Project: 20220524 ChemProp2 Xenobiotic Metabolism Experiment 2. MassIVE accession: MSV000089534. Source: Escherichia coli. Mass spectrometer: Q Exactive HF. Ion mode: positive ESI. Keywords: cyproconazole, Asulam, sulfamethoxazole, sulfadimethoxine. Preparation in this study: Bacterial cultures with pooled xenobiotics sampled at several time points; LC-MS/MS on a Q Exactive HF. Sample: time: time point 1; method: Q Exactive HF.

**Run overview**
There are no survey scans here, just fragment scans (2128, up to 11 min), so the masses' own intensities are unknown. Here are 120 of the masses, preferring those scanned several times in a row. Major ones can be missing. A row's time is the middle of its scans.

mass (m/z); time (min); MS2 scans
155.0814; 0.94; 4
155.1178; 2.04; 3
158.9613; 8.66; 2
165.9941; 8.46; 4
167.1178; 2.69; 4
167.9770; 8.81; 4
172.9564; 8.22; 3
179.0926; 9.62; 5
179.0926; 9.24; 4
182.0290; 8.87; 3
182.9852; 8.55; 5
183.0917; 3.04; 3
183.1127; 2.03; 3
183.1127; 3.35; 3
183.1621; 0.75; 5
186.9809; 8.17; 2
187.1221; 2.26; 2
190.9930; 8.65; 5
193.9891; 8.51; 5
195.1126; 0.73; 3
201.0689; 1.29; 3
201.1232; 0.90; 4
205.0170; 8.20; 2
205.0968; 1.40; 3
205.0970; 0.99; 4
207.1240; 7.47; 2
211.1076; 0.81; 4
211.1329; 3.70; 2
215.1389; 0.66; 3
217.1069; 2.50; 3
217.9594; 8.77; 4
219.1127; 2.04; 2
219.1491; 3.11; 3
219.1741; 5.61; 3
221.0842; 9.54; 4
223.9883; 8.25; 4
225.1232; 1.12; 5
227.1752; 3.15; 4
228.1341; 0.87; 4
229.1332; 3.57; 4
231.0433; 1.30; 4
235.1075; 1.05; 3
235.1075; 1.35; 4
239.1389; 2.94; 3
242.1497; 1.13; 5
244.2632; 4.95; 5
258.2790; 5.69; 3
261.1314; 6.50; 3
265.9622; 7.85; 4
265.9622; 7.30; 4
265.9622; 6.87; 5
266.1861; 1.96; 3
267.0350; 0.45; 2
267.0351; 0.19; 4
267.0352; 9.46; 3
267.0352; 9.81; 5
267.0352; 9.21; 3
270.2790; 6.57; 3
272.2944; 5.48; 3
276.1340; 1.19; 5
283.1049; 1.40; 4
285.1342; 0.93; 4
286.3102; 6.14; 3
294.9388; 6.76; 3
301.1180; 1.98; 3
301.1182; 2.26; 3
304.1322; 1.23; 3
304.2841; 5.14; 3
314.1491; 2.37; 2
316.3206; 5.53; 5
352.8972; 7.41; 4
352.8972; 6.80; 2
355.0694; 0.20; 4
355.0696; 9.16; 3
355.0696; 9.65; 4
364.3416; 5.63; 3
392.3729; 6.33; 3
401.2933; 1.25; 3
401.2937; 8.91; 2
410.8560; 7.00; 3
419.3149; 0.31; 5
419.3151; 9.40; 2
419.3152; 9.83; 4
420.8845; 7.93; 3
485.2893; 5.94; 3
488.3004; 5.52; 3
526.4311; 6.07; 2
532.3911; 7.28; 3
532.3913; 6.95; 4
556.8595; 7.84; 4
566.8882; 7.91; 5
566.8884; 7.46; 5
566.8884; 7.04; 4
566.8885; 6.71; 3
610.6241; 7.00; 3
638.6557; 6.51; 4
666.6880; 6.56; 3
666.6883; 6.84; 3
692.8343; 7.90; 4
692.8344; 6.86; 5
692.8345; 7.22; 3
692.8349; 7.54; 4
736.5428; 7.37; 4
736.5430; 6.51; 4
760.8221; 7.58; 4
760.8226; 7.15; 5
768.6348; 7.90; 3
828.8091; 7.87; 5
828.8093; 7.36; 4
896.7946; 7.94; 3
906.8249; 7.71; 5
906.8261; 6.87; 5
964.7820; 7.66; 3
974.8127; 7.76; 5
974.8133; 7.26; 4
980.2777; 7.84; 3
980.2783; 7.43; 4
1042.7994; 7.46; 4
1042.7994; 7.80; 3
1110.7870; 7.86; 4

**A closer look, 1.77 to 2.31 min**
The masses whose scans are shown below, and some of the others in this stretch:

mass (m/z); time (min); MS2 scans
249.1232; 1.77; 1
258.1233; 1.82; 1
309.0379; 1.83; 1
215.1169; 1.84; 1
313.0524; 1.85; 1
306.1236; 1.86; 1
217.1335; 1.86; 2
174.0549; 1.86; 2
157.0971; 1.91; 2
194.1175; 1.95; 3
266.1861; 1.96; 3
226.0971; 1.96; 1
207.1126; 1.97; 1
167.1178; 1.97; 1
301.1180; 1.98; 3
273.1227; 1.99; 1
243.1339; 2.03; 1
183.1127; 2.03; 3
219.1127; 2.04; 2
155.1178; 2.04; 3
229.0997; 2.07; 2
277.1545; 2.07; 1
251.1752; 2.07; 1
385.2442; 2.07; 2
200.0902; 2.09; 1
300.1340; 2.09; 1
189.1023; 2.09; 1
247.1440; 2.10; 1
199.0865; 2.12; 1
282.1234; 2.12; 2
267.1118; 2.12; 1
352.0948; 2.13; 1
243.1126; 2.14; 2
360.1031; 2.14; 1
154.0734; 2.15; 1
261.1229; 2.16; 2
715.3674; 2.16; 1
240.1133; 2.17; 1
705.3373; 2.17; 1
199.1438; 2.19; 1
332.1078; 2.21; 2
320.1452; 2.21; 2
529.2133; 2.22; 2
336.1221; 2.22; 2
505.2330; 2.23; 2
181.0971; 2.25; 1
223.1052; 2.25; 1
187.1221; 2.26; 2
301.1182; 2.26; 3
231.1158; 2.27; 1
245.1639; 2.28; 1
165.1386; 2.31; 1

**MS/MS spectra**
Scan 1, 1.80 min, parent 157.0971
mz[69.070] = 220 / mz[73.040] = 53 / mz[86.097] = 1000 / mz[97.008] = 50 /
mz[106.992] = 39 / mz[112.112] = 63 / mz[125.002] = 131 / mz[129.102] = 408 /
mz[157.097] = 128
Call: C7H13N2O2+; most likely C7H12N2O2 as [M+H]+. No structure assigned. Estimated probability 0.73.
Peak assignments: 157.097 C7H13N2O2+ precursor; 129.102 C6H13N2O+ (CO lost); 86.097 C5H12N+ (C2HNO2 lost); 73.040 C2H5N2O+ (C5H8O lost); 69.070 C5H9+ (C2H4N2O2 lost)
Possible structures (probability): 14% 5-isobutylhydantoin, CC(C)CC1NC(=O)NC1=O as [M+H]+; 5% 5-butan-2-ylimidazolidine-2,4-dione, CCC(C)C1NC(=O)NC1=O as [M+H]+; 4% CC(C)CC(NC(N)=O)C(=O)O as [M+H-H2O]+; 77% not listed

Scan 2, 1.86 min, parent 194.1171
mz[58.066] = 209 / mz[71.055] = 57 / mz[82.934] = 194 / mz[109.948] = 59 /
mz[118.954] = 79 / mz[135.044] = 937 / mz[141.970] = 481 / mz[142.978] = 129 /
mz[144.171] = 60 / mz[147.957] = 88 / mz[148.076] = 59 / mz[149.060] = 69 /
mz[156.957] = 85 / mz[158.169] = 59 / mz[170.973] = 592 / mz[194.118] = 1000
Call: The ion is C11H16NO2+. This scan alone may not settle the call.

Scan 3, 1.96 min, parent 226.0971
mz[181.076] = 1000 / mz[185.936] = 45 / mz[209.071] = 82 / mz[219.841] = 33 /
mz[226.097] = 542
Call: C13H12N3O+; most likely C13H11N3O as [M+H]+. No structure assigned. Estimated probability 0.89.
Peak assignments: 226.097 C13H12N3O+ precursor; 209.071 C13H9N2O+ (NH3 lost); 181.076 C12H9N2+ (CH3NO lost)

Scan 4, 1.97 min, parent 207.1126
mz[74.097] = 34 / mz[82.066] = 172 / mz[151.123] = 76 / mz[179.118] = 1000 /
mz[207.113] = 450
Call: The ion is C11H15N2O2+. Estimated probability 0.99.
Peak assignments: 207.113 C11H15N2O2+ precursor; 179.118 C10H15N2O+ (CO lost); 151.123 C9H15N2+ (C2O2 lost); 82.066 C5H8N+ (C6H7NO2 lost)
Possible structures for C11H16N2O3 [M+H-H2O]+ (probability): 13% O=C(O)C1CCCN1C(=O)C1=NCCCC1 (in silico); 87% not listed

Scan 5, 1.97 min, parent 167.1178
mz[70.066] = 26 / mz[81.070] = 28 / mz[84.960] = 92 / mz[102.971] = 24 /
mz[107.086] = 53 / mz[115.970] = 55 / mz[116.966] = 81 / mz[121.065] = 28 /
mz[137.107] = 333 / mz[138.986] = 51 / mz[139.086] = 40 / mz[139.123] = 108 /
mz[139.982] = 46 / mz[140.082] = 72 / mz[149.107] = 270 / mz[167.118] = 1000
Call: C9H15N2O+; most likely C9H14N2O as [M+H]+. No structure assigned. Estimated probability 0.72.
Peak assignments: 167.118 C9H15N2O+ precursor; 149.107 C9H13N2+ (H2O lost); 139.123 C8H15N2+ (CO lost); 139.086 C7H11N2O+ (C2H4 lost); 137.107 C8H13N2+ (CH2O lost); 121.065 C8H9O+ (CH6N2 lost); 107.086 C8H11+ (CH4N2O lost); 81.070 C6H9+ (C3H6N2O lost); 70.066 C4H8N+ (C5H7NO lost)

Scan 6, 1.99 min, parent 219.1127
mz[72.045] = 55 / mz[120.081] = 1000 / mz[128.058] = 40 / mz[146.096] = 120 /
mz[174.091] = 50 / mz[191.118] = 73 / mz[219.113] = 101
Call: The ion is C12H15N2O2+. Estimated probability 1.00. Class: Carboxylic acids and derivatives.
Peak assignments: 219.113 C12H15N2O2+ precursor; 191.118 C11H15N2O+ (CO lost); 174.091 C11H12NO+ (CH3NO lost); 146.096 C10H12N+ (C2H3NO2 lost); 120.081 C8H10N+ (C4H5NO2 lost); 72.045 C3H6NO+ (C9H9NO lost)
Possible structures for C12H14N2O2 [M+H]+ (probability): 46% Cyclo(L-Phe-Ala), CC1NC(=O)C(Cc2ccccc2)NC1=O; 54% not listed

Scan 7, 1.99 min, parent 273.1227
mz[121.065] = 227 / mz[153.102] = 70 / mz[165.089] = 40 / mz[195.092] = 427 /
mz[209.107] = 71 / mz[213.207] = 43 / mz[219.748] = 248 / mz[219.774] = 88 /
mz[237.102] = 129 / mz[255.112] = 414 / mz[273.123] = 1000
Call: C15H17N2O3+; most likely C15H16N2O3 as [M+H]+. No structure assigned. Estimated probability 0.95.
Peak assignments: 273.123 C15H17N2O3+ precursor; 255.112 C15H15N2O2+ (H2O lost); 237.102 C15H13N2O+ (2 H2O lost); 209.107 C14H13N2+ (CH2O2 + H2O lost); 195.092 C13H11N2+ (C2H6O3 lost); 153.102 C8H13N2O+ (C7H4O2 lost); 121.065 C8H9O+ (C7H8N2O2 lost)
Possible structures for C15H16N2O3 [M+H]+ (probability): 37% 4-(9H-Pyrido[3,4-b]indol-1-yl)-1,2,4-butanetriol, OCC(O)CC(O)c1nccc2c1[nH]c1ccccc12; 63% not listed

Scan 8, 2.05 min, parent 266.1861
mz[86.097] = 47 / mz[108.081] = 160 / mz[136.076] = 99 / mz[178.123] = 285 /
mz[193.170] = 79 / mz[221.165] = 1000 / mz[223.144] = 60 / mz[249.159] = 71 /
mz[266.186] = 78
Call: Best ion formula, uncertain: C14H24N3O2+. Estimated probability 0.82.
Peak assignments: 266.186 C14H24N3O2+ precursor; 249.159 C14H21N2O2+ (NH3 lost); 223.144 C12H19N2O2+ (C2H5N lost); 221.165 C13H21N2O+ (CH3NO lost); 193.170 C12H21N2+ (C2H3NO2 lost); 178.123 C11H16NO+ (C3H8N2O lost); 136.076 C8H10NO+ (C6H14N2O lost); 108.081 C7H10N+ (C7H14N2O2 lost); 86.097 C5H12N+ (C9H12N2O2 lost)

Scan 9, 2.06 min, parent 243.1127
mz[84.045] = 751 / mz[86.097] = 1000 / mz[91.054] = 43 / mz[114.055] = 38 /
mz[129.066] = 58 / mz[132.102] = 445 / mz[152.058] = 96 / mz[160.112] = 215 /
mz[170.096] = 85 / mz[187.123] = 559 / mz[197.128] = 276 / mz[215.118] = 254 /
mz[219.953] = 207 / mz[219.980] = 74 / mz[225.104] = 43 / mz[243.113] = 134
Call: The ion is C14H15N2O2+. This scan alone may not settle the call.

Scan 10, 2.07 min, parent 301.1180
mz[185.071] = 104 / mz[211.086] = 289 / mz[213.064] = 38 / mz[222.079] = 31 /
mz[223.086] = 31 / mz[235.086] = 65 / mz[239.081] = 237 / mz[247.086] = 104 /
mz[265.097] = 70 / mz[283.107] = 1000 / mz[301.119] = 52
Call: [M+H]+ of C16H16N2O4; best candidate, uncertain: 3,4,5-trihydroxy-1-(9H-pyrido[3,4-b]indol-1-yl)pentan-1-one, O=C(CC(O)C(O)CO)c1nccc2c1[nH]c1ccccc12. Estimated probability 0.64.
Peak assignments: 301.119 C16H17N2O4+ precursor; 283.107 C16H15N2O3+ (H2O lost); 265.097 C16H13N2O2+ (2 H2O lost); 247.086 C16H11N2O+ (3 H2O lost); 239.081 C14H11N2O2+ (C2H6O2 lost); 235.086 C15H11N2O+; 211.086 C13H11N2O+ (C3H6O3 lost); 185.071 C11H9N2O+ (C5H8O3 lost)
Possible structures for C16H16N2O4 [M+H]+ (probability): 64% 3,4,5-trihydroxy-1-(9H-pyrido[3,4-b]indol-1-yl)pentan-1-one, O=C(CC(O)C(O)CO)c1nccc2c1[nH]c1ccccc12; 3% 3,4,5-trihydroxy-2-(9H-pyrido[3,4-b]indol-1-yl)pentanal, O=CC(c1nccc2c1[nH]c1ccccc12)C(O)C(O)CO; 33% not listed

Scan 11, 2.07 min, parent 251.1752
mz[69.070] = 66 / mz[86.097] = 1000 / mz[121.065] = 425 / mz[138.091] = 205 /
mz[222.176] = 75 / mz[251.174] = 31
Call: C14H23N2O2+; most likely C14H22N2O2 as [M+H]+. No structure assigned. Estimated probability 1.00.
Peak assignments: 251.174 C14H23N2O2+ precursor; 138.091 C8H12NO+ (C6H11NO lost); 121.065 C8H9O+ (C6H14N2O lost); 86.097 C5H12N+ (C9H11NO2 lost); 69.070 C5H9+ (C9H14N2O2 lost)

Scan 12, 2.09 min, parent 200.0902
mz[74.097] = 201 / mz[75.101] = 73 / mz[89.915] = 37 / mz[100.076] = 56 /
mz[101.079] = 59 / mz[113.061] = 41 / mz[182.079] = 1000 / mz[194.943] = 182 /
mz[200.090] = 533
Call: Best ion formula, uncertain: C12H11N2O+. What was isolated is the M+1 isotope of that ion.

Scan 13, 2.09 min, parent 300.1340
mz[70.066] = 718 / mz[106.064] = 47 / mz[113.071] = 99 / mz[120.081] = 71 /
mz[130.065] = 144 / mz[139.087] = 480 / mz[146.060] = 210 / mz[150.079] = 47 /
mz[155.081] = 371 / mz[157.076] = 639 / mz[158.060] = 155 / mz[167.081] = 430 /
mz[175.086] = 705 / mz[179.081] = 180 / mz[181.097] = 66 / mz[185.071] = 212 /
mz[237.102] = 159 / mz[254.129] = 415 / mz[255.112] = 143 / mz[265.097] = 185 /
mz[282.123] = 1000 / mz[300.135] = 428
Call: [M+H]+ of C16H17N3O3; a weak lead is O=C1C2CC3(O)c4ccccc4NC3N2C(=O)C2CCCN12 or something close to it. Estimated probability 0.53.
Peak assignments: 300.135 C16H18N3O3+ precursor; 282.123 C16H16N3O2+ (H2O lost); 265.097 C16H13N2O2+ (H2O + NH3 lost); 255.112 C15H15N2O2+ (CH3NO lost); 254.129 C15H16N3O+ (CH2O2 lost); 237.102 C15H13N2O+ (CH5NO2 lost); 185.071 C11H9N2O+ (C5H9NO2 lost); 181.097 C9H13N2O2+ (C7H5NO lost); 179.081 C9H11N2O2+ (C7H7NO lost); 175.086 C10H11N2O+ (C6H7NO2 lost); 167.081 C8H11N2O2+ (C8H7NO lost); 158.060 C10H8NO+ (C6H10N2O2 lost); 157.076 C10H9N2+ (C6H9NO3 lost); 155.081 C7H11N2O2+ (C9H7NO lost); 146.060 C9H8NO+ (C7H10N2O2 lost); 139.087 C7H11N2O+ (C9H7NO2 lost); 130.065 C9H8N+ (C7H10N2O3 lost); 120.081 C8H10N+ (C8H8N2O3 lost); 113.071 C5H9N2O+ (C11H9NO2 lost); 106.064 C7H8N+ (C9H10N2O3 lost); 70.066 C4H8N+

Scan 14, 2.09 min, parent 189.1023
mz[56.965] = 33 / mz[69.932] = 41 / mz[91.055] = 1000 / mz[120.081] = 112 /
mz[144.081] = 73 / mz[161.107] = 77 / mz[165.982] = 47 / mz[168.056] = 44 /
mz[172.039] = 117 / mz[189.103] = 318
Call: Best ion formula, uncertain: C11H13N2O+. Possibly formed in the source. Estimated probability 0.78.
Peak assignments: 189.103 C11H13N2O+ precursor; 161.107 C10H13N2+ (CO lost); 144.081 C10H10N+ (CH3NO lost); 120.081 C8H10N+ (C3H3NO lost); 91.055 C7H7+ (C4H6N2O lost)

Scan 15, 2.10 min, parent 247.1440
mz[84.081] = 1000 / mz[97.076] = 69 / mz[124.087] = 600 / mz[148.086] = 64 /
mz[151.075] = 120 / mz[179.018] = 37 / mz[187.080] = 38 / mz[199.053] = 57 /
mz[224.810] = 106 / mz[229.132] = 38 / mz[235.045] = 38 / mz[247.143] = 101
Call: By mass alone: 124.087 C6H10N3+, 97.076 C5H9N2+, 84.081 C5H10N+. Often a marker: 84.081 (lysine or pipecolate immonium); isomers are possible. Formula: undetermined. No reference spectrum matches.

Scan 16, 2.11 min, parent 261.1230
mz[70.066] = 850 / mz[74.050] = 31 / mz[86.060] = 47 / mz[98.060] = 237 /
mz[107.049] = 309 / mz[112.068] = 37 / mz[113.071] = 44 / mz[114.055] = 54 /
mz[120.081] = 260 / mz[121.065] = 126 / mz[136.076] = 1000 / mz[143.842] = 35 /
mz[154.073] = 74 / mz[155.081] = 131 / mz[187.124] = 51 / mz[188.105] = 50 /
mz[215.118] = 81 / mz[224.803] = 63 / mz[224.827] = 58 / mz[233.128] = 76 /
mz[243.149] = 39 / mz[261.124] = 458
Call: Neutral formula C14H16N2O3 ([M+H]+); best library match cyclo(tyrosyl-prolyl), SMILES O=C1C(Cc2ccc(O)cc2)N=C(O)C2CCCN12.
Peak assignments: 261.124 C14H17N2O3+ precursor; 233.128 C13H17N2O2+ (CO lost); 155.081 C7H11N2O2+ (C7H6O lost); 136.076 C8H10NO+ tyrosine immonium; 113.071 C5H9N2O+ (C9H8O2 lost); 107.049 C7H7O+ hydroxybenzyl; 98.060 C5H8NO+ (C9H9NO2 lost); 70.066 C4H8N+ pyrrolinium (proline/pyrrolidine immonium)

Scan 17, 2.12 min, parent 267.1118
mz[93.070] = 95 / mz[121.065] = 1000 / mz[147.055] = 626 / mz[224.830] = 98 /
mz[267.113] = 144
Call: C16H15N2O2+; most likely C16H14N2O2 as [M+H]+. No structure assigned. Estimated probability 0.89.
Peak assignments: 267.113 C16H15N2O2+ precursor; 147.055 C8H7N2O+ (C8H8O lost); 121.065 C8H9O+ (C8H6N2O lost); 93.070 C7H9+ (C9H6N2O2 lost)
Possible structures for C16H14N2O2 [M+H]+ (probability): 14% O=c1c2ccccc2ncn1CCc1ccc(O)cc1 (in silico); 6% 3-[2-(4-hydroxyphenyl)ethylimino]-1H-indol-2-one, O=C1Nc2ccccc2C1=NCCc1ccc(O)cc1; 4% 4-(2-quinazolin-4-yloxyethyl)phenol, Oc1ccc(CCOc2ncnc3ccccc23)cc1; 76% not listed

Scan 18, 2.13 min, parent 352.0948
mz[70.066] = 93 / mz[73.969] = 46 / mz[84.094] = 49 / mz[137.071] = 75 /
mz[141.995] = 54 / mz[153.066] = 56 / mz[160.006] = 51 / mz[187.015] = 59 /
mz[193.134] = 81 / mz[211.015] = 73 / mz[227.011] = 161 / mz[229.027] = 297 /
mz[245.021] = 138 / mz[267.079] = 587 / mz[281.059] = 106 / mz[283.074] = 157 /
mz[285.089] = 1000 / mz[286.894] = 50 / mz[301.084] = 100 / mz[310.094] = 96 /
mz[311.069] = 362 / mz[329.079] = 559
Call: Probably not a sample metabolite as such: iron adduct ion, FeC14H22N3O4+. This scan alone may not settle the call. Estimated probability 0.87.

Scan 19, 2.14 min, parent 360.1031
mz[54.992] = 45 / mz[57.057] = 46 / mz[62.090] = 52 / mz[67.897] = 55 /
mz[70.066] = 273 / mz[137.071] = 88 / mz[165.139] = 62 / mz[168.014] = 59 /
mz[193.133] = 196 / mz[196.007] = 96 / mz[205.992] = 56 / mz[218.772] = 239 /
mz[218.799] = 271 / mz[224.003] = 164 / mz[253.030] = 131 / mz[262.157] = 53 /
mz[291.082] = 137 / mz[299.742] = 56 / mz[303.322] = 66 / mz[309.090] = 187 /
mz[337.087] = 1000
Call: By mass alone: 137.071 C7H9N2O+. Formula: undetermined. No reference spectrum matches.

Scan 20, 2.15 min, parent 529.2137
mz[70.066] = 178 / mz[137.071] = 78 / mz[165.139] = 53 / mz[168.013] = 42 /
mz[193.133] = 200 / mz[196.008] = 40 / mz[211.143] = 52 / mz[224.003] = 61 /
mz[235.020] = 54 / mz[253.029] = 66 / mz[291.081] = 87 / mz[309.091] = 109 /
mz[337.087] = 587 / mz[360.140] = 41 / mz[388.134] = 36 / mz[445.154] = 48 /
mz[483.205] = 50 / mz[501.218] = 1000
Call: By mass alone: 165.139 C10H17N2+, 137.071 C7H9N2O+. Formula: undetermined. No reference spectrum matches.

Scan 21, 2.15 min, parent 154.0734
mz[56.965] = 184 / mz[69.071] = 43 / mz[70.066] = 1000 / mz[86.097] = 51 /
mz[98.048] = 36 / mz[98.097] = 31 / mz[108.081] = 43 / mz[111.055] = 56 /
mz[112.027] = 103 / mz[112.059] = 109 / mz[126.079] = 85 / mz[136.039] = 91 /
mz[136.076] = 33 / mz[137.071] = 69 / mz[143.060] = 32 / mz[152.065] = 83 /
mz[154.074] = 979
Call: Precursor loses C3H6 to 112.027. By mass alone: 137.071 C7H9N2O+, 111.055 C5H7N2O+. Formula: undetermined. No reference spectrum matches.

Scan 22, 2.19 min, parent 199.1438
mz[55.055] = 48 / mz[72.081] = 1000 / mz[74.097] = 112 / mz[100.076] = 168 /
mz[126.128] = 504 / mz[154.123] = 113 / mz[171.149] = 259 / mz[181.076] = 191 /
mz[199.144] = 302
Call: [M+H]+ of C10H18N2O2; a weak lead is 3,6-Diisopropylpiperazine-2,5-dione, CC(C)C1NC(=O)C(C(C)C)NC1=O or something close to it. Estimated probability 0.51.
Peak assignments: 199.144 C10H19N2O2+ precursor; 171.149 C9H19N2O+ (CO lost); 154.123 C9H16NO+ (CH3NO lost); 126.128 C8H16N+ (C2H3NO2 lost); 100.076 C5H10NO+ (C5H9NO lost); 74.097 C4H12N+ (C6H7NO2 lost); 72.081 C4H10N+ (C6H9NO2 lost); 55.055 C4H7+ (C6H12N2O2 lost)

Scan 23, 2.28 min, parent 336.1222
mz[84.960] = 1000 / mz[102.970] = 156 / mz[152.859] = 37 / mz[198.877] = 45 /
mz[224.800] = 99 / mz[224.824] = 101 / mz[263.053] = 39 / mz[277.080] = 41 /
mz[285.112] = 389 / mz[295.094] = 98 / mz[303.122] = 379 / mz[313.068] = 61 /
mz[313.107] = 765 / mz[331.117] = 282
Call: Probably not a sample metabolite as such: calcium adduct ion, CaC14H22N3O4+. Estimated probability 0.66.

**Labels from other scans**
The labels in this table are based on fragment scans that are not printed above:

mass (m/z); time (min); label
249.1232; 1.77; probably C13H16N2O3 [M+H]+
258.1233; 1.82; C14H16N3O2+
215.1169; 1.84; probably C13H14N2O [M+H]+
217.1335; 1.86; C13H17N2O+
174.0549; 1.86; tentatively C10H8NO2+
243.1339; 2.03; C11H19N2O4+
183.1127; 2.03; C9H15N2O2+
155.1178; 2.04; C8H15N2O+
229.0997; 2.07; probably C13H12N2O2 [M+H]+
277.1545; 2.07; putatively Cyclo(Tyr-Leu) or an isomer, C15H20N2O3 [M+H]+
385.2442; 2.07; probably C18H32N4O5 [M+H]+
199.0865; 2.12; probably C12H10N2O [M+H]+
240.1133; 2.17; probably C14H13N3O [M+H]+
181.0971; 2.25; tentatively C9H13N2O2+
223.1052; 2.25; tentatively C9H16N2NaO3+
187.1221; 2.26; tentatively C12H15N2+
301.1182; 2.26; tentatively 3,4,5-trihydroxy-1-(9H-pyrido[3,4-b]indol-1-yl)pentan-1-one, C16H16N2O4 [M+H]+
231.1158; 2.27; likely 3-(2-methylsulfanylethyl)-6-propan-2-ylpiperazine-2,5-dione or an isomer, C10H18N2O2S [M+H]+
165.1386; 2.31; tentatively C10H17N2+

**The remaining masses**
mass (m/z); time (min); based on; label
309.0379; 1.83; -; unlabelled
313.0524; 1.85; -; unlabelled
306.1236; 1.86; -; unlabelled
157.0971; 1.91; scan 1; probably C7H12N2O2 [M+H]+
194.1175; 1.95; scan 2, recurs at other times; probably C11H16NO2+ (perhaps background, or a peak's tail)
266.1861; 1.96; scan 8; tentatively C14H24N3O2+
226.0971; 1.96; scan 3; probably C13H11N3O [M+H]+
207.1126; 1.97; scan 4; C11H15N2O2+
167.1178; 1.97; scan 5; probably C9H14N2O [M+H]+
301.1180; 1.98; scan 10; tentatively 3,4,5-trihydroxy-1-(9H-pyrido[3,4-b]indol-1-yl)pentan-1-one, C16H16N2O4 [M+H]+
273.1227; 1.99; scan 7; probably C15H16N2O3 [M+H]+
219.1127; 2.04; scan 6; C12H15N2O2+
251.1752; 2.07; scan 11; probably C14H22N2O2 [M+H]+
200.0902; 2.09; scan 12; perhaps an isotope peak of C12H11N2O+
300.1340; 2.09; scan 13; tentatively O=C1C2CC3(O)c4ccccc4NC3N2C(=O)C2CCCN12 or an isomer, C16H17N3O3 [M+H]+
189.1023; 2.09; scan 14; tentatively C11H13N2O+
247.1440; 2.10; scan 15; unlabelled
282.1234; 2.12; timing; probably [M+H-H2O]+ of the molecule that gives 300.1340 (tentatively O=C1C2CC3(O)c4ccccc4NC3N2C(=O)C2CCCN12 or an isomer)
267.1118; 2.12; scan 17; probably C16H14N2O2 [M+H]+
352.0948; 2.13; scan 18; probably an iron adduct ion
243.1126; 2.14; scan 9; probably C14H15N2O2+
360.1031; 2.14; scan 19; unlabelled
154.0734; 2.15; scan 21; unlabelled
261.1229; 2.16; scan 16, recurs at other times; putatively cyclo(tyrosyl-prolyl), C14H16N2O3 [M+H]+ (perhaps background, or a peak's tail)
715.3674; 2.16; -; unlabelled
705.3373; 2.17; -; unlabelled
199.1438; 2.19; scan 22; tentatively 3,6-Diisopropylpiperazine-2,5-dione or an isomer, C10H18N2O2 [M+H]+
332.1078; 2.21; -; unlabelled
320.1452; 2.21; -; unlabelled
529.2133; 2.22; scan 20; unlabelled
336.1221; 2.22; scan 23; probably a calcium adduct ion
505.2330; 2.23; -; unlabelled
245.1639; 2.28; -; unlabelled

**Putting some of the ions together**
- At 2.09 min, 2 masses probably come from one molecule, tentatively O=C1C2CC3(O)c4ccccc4NC3N2C(=O)C2CCCN12 or an isomer (C16H17N3O3): 300.1340 [M+H]+ and 282.1234 [M+H-H2O]+.